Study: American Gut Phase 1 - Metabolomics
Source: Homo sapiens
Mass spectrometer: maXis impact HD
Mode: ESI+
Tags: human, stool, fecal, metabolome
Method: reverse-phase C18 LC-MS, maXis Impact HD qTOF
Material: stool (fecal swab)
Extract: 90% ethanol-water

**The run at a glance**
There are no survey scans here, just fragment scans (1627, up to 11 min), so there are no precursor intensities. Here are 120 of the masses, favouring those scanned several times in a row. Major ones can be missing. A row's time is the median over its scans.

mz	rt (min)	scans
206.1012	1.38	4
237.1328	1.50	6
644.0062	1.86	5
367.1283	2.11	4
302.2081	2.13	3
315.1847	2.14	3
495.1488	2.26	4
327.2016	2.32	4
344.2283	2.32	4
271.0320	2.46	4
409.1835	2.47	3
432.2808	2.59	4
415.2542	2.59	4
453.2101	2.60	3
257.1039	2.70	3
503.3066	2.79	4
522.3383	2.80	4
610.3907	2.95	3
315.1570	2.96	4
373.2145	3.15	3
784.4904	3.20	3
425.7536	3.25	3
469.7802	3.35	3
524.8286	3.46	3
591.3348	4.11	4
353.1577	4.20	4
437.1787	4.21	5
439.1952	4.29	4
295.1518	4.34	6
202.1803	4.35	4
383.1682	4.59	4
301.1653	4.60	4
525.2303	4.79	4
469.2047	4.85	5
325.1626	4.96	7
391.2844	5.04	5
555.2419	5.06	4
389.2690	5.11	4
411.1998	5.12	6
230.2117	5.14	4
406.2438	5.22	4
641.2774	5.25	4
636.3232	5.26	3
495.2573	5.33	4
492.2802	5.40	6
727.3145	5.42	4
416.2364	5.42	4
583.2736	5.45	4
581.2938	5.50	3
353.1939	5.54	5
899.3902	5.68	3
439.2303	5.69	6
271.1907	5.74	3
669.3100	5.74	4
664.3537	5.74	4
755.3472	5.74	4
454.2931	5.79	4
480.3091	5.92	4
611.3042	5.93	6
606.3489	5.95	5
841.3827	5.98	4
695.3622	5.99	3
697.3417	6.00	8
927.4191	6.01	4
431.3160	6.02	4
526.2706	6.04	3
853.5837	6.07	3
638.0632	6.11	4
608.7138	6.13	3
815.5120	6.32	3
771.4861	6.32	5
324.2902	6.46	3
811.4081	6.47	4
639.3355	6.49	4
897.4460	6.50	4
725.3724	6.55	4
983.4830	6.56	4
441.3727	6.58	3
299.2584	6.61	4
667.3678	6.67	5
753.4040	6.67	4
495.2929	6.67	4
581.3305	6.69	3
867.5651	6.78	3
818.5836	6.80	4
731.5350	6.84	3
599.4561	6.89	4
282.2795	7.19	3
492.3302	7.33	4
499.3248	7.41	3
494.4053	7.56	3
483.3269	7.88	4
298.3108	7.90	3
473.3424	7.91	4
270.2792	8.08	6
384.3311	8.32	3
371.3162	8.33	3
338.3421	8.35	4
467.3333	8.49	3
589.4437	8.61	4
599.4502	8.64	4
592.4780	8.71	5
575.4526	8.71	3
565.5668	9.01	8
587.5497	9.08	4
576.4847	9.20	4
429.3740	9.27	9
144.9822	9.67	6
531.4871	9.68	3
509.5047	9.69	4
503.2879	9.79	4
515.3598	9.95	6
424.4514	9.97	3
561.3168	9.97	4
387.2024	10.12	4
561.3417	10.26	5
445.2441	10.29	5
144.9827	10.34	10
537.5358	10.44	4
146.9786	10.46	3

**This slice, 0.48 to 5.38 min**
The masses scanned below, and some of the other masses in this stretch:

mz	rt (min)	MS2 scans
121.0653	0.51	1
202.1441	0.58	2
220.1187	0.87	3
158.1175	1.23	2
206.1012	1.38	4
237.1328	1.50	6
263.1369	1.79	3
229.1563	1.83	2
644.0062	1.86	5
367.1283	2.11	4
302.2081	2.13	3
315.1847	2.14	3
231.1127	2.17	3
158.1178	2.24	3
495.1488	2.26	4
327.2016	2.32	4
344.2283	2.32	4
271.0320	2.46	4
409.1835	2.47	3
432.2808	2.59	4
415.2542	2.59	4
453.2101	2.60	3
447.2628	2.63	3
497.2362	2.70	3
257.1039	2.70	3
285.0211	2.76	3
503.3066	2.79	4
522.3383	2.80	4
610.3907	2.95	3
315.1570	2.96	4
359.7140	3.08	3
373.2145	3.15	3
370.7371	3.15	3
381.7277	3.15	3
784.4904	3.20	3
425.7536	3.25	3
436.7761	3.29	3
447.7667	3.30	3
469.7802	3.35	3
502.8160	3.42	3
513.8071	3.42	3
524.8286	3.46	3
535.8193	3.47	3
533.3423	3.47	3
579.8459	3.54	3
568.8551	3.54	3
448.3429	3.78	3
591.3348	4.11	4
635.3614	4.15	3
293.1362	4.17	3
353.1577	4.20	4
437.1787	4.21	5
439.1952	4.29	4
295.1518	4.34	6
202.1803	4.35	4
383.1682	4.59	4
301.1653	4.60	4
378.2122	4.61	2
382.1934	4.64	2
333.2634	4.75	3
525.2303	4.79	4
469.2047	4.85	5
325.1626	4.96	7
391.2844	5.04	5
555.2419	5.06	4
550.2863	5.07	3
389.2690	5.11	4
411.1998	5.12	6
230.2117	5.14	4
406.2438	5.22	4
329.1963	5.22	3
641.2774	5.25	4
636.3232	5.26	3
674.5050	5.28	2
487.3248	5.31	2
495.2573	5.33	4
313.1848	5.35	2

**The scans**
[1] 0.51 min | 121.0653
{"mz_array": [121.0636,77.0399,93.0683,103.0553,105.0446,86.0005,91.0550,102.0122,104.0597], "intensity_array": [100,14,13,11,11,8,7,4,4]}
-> Composition C8H9O+; not identified further. A better scan would help confirm this.

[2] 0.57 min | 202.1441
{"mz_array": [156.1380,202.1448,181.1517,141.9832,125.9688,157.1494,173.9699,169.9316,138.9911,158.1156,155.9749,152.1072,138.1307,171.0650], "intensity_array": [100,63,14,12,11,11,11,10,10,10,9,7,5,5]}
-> C10H20NO3+; most likely C10H19NO3 as [M+H]+. No structure assigned.
Peak assignments: 152.1072 C9H14NO+; 156.1380 C9H18NO+ (loss of CH2O2); 202.1448 C10H20NO3+ precursor

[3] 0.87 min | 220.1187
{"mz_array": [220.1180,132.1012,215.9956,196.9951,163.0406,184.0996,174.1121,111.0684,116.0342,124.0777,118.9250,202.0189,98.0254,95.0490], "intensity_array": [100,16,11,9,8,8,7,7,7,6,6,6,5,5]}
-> C9H18NO5+; most likely C9H17NO5 as [M+H]+. No structure assigned.

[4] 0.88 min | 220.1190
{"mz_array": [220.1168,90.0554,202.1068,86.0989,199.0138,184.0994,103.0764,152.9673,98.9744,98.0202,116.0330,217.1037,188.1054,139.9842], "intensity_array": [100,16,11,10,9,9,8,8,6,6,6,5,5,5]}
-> Composition C9H18NO5+; not identified further.

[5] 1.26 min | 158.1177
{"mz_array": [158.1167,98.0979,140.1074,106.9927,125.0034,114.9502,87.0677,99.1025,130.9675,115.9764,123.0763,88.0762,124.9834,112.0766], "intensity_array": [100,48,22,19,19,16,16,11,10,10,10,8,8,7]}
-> C8H16NO2+; most likely C8H15NO2 as [M+H]+. No structure assigned.

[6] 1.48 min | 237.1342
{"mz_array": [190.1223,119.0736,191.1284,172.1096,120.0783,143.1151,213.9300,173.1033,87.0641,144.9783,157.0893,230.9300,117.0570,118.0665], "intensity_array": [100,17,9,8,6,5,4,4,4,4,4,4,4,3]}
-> Tentative composition C11H17N4O2+. Another ion of the same compound would help confirm this.

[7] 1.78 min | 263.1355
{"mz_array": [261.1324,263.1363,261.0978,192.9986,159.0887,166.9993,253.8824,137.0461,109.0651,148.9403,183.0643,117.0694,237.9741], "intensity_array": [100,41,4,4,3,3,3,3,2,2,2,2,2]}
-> Tentative composition C12H20N2NaO3+. Another ion of the same compound would help confirm this.

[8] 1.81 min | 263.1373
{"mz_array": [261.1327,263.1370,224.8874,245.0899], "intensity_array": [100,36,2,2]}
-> Tentative composition C12H20N2NaO3+. Another ion of the same compound would help confirm this.

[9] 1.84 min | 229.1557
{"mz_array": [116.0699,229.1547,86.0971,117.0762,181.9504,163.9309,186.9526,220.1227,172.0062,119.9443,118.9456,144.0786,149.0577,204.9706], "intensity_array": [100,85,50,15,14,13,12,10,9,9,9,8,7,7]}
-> C11H21N2O3+; most likely C11H20N2O3 as [M+H]+. No structure assigned. A better scan would help confirm this.
Peak assignments: 86.0971 C5H12N+; 116.0699 C5H10NO2+; 229.1547 C11H21N2O3+ precursor
Ranked candidates for C11H20N2O3 [M+H]+: H-Ile-Pro-OH, CCC(C)C(N)C(=O)N1CCCC1C(=O)O (9%); Leucylproline, CC(C)CC(N)C(=O)N1CCCC1C(=O)O (7%); none of these (84%)

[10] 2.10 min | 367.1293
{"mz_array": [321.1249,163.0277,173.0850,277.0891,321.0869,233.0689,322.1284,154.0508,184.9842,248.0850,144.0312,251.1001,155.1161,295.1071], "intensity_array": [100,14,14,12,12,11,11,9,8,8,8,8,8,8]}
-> Tentative composition C20H19N2O5+. A better scan would help confirm this.

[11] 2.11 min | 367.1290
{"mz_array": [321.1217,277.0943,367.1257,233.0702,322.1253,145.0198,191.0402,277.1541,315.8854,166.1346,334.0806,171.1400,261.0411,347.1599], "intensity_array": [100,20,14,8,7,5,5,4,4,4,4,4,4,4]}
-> Tentative composition C20H19N2O5+.
Peak assignments: 233.0702 C15H9N2O+; 277.0943 C14H15NO5+•; 321.1217 C19H17N2O3+ (loss of CH2O2); 367.1257 C20H19N2O5+ precursor

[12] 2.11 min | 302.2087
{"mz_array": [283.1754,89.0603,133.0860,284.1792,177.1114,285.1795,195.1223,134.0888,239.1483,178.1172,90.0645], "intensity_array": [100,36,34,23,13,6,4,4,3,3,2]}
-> Tentative composition C14H28N3O4+. A better scan would help confirm this. Much of the strong signal is not assigned to this ion.

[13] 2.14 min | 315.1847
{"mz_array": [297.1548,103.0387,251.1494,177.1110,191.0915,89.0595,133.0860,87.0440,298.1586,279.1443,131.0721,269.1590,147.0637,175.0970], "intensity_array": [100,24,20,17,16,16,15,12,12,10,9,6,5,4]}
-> Likely magnesium adduct ion: MgC15H31O3S+.

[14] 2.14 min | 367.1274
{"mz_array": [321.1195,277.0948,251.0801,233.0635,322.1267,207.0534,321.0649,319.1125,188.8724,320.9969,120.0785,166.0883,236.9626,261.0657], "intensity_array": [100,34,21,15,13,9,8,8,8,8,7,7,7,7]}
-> C18H18F3N2O3+; most likely C18H17F3N2O3 as [M+H]+. No structure assigned. A better scan would help confirm this.
Peak assignments: 261.0657 C13H10FN2O3+; 277.0948 C15H12F3N2+ (loss of C3H6O3); 319.1125 C18H17F2O3+ (loss of HFN2); 321.1195 C17H16F3N2O+ (loss of CH2O2); 322.1267 C17H17F3N2O+•
Ranked candidates for C18H17F3N2O3 [M+H]+: Ridogrel, O=C(O)CCCCON=C(c1cccnc1)c1cccc(C(F)(F)F)c1 (25%); none of these (75%)

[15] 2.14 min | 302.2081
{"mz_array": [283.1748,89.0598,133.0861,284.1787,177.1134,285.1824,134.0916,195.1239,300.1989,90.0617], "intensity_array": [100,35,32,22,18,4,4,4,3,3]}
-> Likely magnesium adduct ion: MgC16H31O2Na+.

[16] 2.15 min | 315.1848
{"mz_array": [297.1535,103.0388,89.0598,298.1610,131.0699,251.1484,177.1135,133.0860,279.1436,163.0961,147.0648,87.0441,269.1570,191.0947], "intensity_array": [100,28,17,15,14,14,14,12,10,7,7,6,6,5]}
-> Likely magnesium adduct ion: MgC15H31O3S+.

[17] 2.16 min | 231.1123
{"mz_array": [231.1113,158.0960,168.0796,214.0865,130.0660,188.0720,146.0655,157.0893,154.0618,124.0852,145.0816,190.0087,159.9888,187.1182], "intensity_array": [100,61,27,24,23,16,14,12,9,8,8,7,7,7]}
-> Composition C13H15N2O2+; not identified further. A better scan would help confirm this.

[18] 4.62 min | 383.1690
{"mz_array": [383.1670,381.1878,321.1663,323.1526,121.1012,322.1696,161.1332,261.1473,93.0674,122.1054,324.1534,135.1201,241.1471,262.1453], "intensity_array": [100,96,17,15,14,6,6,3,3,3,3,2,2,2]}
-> Tentative composition C17H28NaO8+. A better scan would help confirm this.

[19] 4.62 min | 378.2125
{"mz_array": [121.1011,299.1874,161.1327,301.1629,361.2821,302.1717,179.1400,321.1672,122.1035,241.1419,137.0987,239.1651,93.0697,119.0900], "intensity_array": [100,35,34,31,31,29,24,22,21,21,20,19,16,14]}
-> Tentative composition C17H32NO8+.
Peak assignments: 93.0697 C7H9+; 121.1011 C9H13+; 161.1327 C12H17+; 239.1651 C14H23O3+; 241.1419 C13H21O4+; 301.1629 C15H25O6+ (loss of C2H7NO2)
Ranked candidates for C17H28O8 [M+NH4]+: C=CC(C)(CCC=C(CO)C(=O)OC)OC1OC(C)C(O)C(O)C1O (15%); COC(=O)CC(OC1OC(COC(C)=O)C(C)C(C)C1C)C(=O)OC (8%); C=CC(C)(CCC=C(C)C(=O)OC)OC1OC(CO)C(O)C(O)C1O (6%); none of these (71%)

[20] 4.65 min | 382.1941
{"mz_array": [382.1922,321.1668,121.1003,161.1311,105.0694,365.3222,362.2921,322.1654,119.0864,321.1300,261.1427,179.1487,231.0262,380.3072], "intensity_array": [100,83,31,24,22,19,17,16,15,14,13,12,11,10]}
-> Fragments with one fitting formula: 121.1003 C9H13+, 105.0694 C8H9+.

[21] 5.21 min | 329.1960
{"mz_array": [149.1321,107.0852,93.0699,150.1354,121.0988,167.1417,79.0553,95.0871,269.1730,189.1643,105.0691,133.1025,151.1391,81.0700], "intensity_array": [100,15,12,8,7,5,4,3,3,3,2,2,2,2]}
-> C17H29O6+; most likely C17H28O6 as [M+H]+. No structure assigned. Likely class: Carboxylic acids and derivatives.
Peak assignments: 93.0699 C7H9+; 107.0852 C8H11+; 149.1321 C11H17+; 167.1417 C11H19O+

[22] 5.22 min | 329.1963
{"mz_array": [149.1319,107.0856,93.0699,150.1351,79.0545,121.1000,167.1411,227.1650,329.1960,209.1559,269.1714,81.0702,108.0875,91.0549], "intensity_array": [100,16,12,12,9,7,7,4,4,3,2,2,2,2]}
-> C17H29O6+; most likely C17H28O6 as [M+H]+. No structure assigned.
Peak assignments: 79.0545 C6H7+; 93.0699 C7H9+; 107.0856 C8H11+; 121.1000 C9H13+; 149.1319 C11H17+; 227.1650 C13H23O3+; 329.1960 C17H29O6+ precursor

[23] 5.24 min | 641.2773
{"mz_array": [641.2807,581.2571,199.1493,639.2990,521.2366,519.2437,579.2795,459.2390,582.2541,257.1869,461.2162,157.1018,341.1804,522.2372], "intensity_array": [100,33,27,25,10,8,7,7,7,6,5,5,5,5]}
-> Tentative composition C29H46NaO14+. A better scan would help confirm this.

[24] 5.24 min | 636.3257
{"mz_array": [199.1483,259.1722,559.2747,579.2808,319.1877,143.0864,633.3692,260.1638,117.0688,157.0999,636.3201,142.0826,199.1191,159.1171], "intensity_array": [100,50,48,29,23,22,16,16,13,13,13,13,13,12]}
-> Tentative composition C29H50NO14+. Another ion of the same compound would help confirm this.
Peak assignments: 117.0688 C9H9+; 157.0999 C12H13+; 159.1171 C12H15+; 199.1483 C15H19+; 260.1638 C16H22NO2+; 559.2747 C27H43O12+ (loss of C2H7NO2); 636.3201 C29H50NO14+ precursor

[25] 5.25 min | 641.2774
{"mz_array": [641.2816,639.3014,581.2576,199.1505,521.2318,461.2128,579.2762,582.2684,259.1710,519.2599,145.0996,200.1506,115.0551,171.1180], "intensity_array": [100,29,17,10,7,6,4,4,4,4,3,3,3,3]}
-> Precursor loses C2H4O2 to 581.2576, C6H12O6 to 461.2128.

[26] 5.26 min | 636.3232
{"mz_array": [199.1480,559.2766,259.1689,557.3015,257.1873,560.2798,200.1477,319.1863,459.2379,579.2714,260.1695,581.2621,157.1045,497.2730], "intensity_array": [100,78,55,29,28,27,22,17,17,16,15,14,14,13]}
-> Tentative composition C29H50NO14+. Another ion of the same compound would help confirm this.
Peak assignments: 199.1480 C15H19+; 259.1689 C17H23O2+; 459.2379 C26H35O7+; 497.2730 C26H41O9+; 559.2766 C27H43O12+ (loss of C2H7NO2)

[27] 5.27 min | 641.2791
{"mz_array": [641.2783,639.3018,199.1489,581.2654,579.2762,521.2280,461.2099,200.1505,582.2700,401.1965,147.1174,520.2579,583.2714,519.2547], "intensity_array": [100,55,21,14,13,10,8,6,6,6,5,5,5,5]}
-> Tentative composition C29H46NaO14+. A better scan would help confirm this.

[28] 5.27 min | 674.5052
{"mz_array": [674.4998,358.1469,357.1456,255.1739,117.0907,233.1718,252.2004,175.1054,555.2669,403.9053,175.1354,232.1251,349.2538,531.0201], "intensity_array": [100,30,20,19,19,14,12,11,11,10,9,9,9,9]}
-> Tentative composition C33H72NO12+. A better scan would help confirm this.

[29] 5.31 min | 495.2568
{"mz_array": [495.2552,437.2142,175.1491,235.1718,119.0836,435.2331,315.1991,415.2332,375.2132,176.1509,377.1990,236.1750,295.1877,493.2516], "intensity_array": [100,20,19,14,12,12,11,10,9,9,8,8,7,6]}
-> Tentative composition C24H40NaO9+. A better scan would help confirm this.

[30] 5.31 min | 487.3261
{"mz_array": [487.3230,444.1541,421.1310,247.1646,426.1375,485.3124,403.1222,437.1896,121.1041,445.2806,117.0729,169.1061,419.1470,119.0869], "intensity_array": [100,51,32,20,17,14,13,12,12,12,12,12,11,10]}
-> Unknown.

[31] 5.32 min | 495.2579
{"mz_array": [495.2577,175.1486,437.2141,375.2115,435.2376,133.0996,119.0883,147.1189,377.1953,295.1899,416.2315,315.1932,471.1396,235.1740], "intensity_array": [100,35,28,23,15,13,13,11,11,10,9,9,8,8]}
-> Tentative composition C26H39O9+. A better scan would help confirm this.

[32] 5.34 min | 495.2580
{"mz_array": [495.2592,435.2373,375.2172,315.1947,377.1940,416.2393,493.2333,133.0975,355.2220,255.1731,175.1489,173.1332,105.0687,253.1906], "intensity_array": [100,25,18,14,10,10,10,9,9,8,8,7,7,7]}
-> Precursor loses C2H4O2 to 435.2373, C6H12O6 to 315.1947.

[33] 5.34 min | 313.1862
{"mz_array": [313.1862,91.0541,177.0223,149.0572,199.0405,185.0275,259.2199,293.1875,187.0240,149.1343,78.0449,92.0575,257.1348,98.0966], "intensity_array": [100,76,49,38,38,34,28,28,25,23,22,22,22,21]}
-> Fragments with one fitting formula: 98.0966 C6H12N+, 91.0541 C7H7+.

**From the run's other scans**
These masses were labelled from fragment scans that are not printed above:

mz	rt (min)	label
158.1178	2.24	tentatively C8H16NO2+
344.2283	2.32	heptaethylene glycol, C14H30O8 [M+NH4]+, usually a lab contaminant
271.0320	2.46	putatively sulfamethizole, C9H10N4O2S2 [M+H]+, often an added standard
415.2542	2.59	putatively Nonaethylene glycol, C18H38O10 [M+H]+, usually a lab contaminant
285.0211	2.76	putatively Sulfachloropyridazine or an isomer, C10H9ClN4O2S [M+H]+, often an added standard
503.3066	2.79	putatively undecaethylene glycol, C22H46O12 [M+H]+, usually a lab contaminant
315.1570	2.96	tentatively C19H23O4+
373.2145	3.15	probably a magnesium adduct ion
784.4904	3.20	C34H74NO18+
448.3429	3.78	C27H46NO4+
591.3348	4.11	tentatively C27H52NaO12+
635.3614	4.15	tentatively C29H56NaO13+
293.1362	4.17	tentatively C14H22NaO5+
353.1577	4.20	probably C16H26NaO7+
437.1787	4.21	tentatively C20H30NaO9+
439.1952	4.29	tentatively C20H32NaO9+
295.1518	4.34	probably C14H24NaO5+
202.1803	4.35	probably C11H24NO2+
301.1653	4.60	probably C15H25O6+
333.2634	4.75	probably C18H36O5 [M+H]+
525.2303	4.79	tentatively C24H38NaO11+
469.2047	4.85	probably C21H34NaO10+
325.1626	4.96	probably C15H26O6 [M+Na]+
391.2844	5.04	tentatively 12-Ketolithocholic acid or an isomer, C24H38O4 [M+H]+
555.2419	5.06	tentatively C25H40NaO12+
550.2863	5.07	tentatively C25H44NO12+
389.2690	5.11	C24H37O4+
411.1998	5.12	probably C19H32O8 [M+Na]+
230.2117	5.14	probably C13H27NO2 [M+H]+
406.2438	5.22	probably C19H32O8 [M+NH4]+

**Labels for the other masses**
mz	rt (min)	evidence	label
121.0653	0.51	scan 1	probably C8H9O+
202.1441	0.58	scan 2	probably C10H19NO3 [M+H]+
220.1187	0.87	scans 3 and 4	probably C9H17NO5 [M+H]+
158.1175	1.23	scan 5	probably C8H15NO2 [M+H]+
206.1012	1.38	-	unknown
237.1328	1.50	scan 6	tentatively C11H17N4O2+
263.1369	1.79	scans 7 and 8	tentatively C12H20N2NaO3+
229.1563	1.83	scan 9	probably C11H20N2O3 [M+H]+
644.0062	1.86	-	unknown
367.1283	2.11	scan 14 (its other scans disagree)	probably C18H17F3N2O3 [M+H]+
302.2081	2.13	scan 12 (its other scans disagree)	tentatively C14H28N3O4+ (the spectrum may be mixed)
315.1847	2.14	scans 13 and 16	probably a magnesium adduct ion
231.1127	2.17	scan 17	probably C13H15N2O2+
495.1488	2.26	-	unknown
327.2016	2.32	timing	probably [M+H]+ of the molecule that gives 344.2283 (heptaethylene glycol), usually a lab contaminant
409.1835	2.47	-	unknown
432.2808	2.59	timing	probably [M+NH4]+ of the molecule that gives 415.2542 (putatively Nonaethylene glycol), usually a lab contaminant
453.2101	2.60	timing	probably [M+K]+ of the molecule that gives 415.2542 (putatively Nonaethylene glycol), usually a lab contaminant
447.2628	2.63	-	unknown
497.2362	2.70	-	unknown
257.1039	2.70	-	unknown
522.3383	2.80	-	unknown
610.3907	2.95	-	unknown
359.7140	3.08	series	likely an ethoxylated polymer, in a series 44.026 Da apart in neutral mass
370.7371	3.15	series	likely an ethoxylated polymer, in a series 44.026 Da apart in neutral mass
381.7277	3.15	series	likely an ethoxylated polymer, in a series 44.026 Da apart in neutral mass
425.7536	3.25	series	likely an ethoxylated polymer, in a series 44.026 Da apart in neutral mass
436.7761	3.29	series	likely an ethoxylated polymer, in a series 44.026 Da apart in neutral mass
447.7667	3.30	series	likely an ethoxylated polymer, in a series 44.026 Da apart in neutral mass
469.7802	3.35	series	likely an ethoxylated polymer, in a series 44.026 Da apart in neutral mass
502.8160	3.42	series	likely an ethoxylated polymer, in a series 44.026 Da apart in neutral mass
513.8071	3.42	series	likely an ethoxylated polymer, in a series 44.026 Da apart in neutral mass
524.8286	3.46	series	likely an ethoxylated polymer, in a series 44.026 Da apart in neutral mass
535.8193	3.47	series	likely an ethoxylated polymer, in a series 44.026 Da apart in neutral mass
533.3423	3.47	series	likely an ethoxylated polymer, in a series 44.026 Da apart in neutral mass
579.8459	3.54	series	likely an ethoxylated polymer, in a series 44.026 Da apart in neutral mass
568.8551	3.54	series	likely an ethoxylated polymer, in a series 44.026 Da apart in neutral mass
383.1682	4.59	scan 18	tentatively C17H28NaO8+
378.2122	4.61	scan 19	tentatively C17H32NO8+
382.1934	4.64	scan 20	unknown
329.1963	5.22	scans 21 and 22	probably C17H28O6 [M+H]+
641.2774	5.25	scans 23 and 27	tentatively C29H46NaO14+
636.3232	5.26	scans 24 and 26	tentatively C29H50NO14+
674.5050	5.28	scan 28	tentatively C33H72NO12+
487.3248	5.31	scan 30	unknown
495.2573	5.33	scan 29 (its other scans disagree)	tentatively C24H40NaO9+
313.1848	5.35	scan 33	unknown

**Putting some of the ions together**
- At 2.32 min, 2 masses probably come from one molecule, heptaethylene glycol (C14H30O8), usually a lab contaminant: 344.2283 [M+NH4]+ and 327.2016 [M+H]+.
- At 2.59 min, 3 masses probably come from one molecule, putatively Nonaethylene glycol (C18H38O10), usually a lab contaminant: 415.2542 [M+H]+, 432.2808 [M+NH4]+ and 453.2101 [M+K]+.